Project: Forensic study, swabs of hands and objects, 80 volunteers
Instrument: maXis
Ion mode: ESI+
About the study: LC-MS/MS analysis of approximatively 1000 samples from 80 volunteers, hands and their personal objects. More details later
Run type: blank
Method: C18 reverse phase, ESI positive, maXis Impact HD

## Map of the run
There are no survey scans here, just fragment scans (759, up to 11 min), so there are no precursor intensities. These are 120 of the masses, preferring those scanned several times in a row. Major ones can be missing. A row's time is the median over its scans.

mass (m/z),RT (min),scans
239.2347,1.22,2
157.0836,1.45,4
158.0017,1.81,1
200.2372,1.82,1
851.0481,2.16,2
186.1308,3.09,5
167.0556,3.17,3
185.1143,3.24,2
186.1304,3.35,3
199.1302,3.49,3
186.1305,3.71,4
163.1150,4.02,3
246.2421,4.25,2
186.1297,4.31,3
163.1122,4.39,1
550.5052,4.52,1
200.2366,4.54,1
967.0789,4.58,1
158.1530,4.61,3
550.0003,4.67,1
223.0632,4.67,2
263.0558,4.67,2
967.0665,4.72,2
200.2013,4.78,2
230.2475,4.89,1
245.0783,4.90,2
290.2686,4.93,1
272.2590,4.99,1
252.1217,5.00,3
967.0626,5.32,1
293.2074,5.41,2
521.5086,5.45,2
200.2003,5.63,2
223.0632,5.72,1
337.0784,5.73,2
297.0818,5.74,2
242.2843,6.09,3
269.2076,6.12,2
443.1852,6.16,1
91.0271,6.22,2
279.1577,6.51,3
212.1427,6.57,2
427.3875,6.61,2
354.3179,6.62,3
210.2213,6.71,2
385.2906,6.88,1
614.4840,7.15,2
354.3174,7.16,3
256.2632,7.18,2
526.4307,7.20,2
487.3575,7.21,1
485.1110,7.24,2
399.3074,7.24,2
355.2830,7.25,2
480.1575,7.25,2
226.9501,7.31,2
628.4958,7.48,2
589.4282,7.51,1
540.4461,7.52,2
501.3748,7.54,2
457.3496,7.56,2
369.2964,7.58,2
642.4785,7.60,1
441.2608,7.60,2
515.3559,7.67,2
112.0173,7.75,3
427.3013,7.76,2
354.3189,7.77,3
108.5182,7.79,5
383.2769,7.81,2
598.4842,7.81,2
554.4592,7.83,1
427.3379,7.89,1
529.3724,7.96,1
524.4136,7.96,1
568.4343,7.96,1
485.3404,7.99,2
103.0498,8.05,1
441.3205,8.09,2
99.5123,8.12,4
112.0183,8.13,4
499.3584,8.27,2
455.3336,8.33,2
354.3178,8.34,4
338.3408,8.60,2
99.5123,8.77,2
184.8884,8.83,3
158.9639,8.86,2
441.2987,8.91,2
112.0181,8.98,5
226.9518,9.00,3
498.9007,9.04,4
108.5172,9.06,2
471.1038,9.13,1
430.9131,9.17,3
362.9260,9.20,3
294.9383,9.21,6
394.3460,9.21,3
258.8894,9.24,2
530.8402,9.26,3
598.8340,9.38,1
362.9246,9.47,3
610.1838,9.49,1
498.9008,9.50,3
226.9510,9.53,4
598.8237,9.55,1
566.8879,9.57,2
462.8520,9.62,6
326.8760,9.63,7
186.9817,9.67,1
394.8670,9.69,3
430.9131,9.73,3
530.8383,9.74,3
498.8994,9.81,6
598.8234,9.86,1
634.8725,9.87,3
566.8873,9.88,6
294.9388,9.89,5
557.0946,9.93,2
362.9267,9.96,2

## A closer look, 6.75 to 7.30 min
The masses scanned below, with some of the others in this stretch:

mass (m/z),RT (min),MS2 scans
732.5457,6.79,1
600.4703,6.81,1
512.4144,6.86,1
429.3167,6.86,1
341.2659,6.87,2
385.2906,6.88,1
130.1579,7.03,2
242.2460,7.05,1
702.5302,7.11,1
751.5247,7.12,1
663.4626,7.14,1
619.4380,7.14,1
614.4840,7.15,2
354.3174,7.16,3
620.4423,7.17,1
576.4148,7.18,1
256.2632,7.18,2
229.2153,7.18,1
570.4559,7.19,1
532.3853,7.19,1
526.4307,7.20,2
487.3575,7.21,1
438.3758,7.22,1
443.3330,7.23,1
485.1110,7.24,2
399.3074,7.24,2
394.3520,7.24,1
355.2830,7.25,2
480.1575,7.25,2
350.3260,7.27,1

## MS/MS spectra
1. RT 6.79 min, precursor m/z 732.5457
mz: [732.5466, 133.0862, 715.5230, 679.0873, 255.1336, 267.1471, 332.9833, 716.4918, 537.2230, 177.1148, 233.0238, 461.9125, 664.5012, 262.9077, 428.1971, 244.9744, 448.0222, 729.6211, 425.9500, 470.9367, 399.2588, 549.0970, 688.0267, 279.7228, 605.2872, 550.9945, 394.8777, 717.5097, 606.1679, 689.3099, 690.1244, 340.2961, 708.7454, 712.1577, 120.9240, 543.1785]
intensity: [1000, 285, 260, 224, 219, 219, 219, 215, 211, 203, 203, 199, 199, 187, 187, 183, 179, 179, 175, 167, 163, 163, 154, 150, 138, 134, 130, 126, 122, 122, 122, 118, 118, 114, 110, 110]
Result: Tentative composition C36H78NO13+. Much of the strong signal is not assigned to this ion.

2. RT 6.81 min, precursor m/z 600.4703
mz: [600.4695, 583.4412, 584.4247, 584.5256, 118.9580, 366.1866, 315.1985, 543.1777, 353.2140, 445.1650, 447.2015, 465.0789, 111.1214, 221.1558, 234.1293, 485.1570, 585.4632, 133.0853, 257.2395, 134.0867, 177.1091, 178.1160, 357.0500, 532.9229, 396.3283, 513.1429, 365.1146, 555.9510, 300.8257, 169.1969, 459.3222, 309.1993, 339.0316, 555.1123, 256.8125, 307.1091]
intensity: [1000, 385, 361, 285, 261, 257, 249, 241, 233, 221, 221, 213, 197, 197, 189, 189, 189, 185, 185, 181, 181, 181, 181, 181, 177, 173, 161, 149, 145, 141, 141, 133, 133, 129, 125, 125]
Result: Tentative composition C30H66NO10+. This scan alone may not settle the call. Much of the strong signal is not assigned to this ion.

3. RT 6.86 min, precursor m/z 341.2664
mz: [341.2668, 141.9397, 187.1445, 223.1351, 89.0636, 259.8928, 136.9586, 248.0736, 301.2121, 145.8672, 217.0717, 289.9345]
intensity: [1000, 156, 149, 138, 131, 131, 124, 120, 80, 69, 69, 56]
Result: The ion is C18H38NaO4+. Another ion of the same compound would help confirm this.

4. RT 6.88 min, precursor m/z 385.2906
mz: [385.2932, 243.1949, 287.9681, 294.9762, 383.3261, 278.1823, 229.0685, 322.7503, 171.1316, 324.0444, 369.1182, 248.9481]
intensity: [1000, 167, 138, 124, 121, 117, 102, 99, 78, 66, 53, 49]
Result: Tentative composition C20H42NaO5+. Another ion of the same compound would help confirm this.

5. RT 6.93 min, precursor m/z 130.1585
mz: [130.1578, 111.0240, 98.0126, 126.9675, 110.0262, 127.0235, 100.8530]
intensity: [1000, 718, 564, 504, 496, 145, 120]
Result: Tentative composition C8H20N+. Much of the strong signal is not assigned to this ion.

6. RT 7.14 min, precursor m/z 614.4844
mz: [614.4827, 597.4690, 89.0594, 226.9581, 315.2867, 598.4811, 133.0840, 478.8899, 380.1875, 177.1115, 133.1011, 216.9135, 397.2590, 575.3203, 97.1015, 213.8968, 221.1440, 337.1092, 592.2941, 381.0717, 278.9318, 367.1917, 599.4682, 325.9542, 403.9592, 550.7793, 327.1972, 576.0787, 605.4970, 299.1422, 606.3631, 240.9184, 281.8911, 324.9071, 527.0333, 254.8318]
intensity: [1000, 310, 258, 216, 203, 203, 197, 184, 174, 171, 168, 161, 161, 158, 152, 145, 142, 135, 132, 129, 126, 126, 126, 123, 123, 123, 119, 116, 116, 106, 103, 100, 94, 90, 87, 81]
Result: Unassigned.

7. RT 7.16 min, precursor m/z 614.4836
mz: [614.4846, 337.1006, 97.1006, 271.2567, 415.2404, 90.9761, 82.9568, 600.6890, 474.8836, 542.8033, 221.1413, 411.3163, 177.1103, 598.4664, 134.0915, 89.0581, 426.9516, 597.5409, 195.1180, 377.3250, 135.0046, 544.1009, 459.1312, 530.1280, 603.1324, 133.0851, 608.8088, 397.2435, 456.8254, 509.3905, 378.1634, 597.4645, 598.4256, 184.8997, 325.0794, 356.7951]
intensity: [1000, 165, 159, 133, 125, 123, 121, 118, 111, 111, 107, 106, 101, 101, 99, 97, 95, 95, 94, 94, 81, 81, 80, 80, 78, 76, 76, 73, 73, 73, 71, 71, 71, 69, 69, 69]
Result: Tentative composition C31H68NO10+.

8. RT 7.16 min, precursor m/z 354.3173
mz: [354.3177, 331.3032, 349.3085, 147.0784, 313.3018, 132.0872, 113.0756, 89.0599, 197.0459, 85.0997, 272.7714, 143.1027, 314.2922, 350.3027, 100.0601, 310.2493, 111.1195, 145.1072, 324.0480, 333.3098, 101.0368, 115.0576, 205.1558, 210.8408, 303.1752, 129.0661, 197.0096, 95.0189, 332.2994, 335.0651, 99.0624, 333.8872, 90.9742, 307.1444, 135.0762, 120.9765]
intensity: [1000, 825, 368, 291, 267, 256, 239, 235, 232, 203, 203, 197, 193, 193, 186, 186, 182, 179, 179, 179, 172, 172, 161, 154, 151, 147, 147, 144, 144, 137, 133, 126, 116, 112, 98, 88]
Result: Unassigned.

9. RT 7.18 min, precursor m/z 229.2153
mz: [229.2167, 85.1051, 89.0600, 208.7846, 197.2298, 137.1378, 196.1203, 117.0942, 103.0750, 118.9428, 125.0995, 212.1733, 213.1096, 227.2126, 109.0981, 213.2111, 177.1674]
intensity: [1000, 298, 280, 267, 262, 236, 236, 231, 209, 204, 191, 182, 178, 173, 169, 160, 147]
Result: Likely formula C14H28O2 ([M+H]+, ion C14H29O2+). Much of the strong signal is not assigned to this ion.

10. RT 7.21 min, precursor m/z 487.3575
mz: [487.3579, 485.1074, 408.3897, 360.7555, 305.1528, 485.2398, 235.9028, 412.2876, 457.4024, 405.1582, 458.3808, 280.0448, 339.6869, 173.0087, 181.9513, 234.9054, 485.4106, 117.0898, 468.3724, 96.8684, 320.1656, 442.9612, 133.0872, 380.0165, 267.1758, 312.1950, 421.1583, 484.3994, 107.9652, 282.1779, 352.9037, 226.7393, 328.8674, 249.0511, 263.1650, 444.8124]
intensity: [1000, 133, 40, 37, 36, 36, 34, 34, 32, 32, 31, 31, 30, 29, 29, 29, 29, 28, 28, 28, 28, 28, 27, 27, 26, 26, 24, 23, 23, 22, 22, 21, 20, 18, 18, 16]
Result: Tentative composition C25H52NaO7+. Another ion of the same compound would help confirm this.

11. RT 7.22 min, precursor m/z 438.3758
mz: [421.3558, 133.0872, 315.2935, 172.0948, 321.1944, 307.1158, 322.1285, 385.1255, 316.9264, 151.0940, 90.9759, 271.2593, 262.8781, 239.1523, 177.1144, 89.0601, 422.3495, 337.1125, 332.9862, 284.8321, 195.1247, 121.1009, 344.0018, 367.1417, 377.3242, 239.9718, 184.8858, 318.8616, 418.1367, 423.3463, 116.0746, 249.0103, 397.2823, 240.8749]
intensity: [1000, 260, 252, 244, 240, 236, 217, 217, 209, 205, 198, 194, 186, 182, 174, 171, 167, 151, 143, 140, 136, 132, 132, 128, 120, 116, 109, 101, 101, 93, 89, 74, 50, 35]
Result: Tentative composition C23H52NO6+. This scan alone may not settle the call. Much of the strong signal is not assigned to this ion.

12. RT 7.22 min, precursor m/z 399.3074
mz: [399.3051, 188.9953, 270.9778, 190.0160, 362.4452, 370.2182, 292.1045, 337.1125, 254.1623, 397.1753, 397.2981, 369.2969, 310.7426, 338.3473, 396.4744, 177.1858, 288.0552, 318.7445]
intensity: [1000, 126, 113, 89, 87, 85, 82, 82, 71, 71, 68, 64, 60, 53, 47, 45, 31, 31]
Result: The ion is C21H44NaO5+. Another ion of the same compound would help confirm this.

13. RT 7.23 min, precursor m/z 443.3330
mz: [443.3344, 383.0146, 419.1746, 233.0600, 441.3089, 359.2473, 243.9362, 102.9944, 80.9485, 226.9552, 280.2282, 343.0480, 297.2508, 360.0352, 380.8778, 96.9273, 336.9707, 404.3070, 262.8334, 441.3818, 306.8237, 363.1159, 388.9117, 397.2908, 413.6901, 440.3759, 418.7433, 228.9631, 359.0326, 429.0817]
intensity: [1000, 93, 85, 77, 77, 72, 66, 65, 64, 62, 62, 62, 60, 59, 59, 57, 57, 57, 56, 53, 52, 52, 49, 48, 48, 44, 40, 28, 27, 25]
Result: The ion is C23H48NaO6+. Another ion of the same compound would help confirm this.

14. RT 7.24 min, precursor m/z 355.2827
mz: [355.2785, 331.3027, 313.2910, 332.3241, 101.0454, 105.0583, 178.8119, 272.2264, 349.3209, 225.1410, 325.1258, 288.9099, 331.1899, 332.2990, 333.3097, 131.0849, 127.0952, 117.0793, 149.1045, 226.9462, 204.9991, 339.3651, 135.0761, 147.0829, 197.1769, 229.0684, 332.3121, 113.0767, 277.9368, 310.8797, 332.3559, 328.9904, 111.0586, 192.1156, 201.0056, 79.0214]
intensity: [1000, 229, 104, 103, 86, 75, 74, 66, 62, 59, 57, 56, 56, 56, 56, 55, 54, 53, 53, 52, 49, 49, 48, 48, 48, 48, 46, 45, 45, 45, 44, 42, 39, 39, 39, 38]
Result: No annotation.

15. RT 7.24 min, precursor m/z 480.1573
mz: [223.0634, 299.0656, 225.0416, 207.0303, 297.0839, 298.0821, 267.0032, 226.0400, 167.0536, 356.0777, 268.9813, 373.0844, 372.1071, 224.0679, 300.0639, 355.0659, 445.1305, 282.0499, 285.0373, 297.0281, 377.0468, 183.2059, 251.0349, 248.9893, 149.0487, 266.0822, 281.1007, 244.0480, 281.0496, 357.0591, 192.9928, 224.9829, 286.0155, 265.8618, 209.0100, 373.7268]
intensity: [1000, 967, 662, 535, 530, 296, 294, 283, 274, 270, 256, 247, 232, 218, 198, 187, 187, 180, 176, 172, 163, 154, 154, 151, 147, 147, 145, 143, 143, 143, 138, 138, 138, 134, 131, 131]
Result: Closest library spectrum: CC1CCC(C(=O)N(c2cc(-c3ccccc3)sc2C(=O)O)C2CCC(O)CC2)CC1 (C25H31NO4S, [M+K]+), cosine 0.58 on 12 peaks; too weak to name it.

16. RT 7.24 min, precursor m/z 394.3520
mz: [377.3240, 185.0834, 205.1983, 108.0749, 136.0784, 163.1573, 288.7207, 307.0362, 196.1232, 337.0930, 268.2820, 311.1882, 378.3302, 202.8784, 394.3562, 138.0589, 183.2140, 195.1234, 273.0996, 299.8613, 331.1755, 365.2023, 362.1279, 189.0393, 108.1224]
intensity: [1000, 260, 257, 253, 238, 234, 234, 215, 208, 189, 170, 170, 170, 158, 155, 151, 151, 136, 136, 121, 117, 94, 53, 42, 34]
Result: The ion is C21H48NO5+. This scan alone may not settle the call. Much of the strong signal is not assigned to this ion.

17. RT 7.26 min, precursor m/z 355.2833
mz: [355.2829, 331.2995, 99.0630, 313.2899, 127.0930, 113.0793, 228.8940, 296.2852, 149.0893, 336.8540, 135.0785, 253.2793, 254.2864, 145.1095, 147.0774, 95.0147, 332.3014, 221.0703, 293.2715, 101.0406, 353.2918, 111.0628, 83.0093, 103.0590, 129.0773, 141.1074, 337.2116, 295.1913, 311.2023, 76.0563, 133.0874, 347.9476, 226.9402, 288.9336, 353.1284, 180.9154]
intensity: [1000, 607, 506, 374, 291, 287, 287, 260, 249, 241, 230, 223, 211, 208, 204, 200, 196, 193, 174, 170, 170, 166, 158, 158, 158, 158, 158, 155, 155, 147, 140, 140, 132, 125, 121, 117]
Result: Tentative composition C21H39O4+. This scan alone may not settle the call. Much of the strong signal is not assigned to this ion.

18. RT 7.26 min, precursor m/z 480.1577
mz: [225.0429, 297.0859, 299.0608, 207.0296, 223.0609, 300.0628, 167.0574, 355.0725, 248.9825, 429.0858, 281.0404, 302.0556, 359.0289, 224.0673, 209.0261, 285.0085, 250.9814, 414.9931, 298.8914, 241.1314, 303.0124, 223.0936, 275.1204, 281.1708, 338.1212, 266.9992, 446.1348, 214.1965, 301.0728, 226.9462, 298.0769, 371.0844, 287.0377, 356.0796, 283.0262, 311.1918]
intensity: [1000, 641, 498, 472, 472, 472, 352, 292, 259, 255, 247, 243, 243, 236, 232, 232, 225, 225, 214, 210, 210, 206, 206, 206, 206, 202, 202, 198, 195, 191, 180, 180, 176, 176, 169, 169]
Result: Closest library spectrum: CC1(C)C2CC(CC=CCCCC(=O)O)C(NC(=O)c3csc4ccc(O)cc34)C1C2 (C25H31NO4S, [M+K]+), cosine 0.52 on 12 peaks; too weak to name it.

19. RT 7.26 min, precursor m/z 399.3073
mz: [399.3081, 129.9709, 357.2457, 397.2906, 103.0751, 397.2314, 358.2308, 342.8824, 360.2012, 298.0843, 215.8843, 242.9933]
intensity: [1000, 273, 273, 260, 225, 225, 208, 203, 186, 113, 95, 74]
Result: Tentative composition C21H44NaO5+. Another ion of the same compound would help confirm this.

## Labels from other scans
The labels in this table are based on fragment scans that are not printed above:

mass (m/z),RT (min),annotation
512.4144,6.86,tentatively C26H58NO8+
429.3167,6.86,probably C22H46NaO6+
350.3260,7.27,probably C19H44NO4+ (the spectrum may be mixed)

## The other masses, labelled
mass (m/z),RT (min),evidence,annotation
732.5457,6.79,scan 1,tentatively C36H78NO13+ (the spectrum may be mixed)
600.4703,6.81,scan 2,tentatively C30H66NO10+ (the spectrum may be mixed)
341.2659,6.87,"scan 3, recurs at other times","probably C18H38NaO4+ (perhaps background, or a peak's tail)"
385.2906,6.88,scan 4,tentatively C20H42NaO5+
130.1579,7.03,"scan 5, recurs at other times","tentatively C8H20N+ (the spectrum may be mixed) (perhaps background, or a peak's tail)"
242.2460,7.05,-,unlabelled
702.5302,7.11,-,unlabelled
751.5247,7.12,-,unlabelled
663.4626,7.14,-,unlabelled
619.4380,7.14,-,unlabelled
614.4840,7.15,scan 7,tentatively C31H68NO10+
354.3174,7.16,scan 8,unlabelled
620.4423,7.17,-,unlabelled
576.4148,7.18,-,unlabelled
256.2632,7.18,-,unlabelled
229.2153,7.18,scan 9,probably C14H28O2 [M+H]+ (the spectrum may be mixed)
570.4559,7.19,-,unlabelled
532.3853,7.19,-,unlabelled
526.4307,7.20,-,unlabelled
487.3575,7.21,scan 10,tentatively C25H52NaO7+
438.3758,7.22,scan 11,tentatively C23H52NO6+ (the spectrum may be mixed)
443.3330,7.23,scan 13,probably C23H48NaO6+
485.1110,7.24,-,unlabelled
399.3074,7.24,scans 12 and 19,probably C21H44NaO5+
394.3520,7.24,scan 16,probably C21H48NO5+ (the spectrum may be mixed)
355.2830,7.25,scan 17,tentatively C21H39O4+ (the spectrum may be mixed)
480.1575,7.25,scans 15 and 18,unlabelled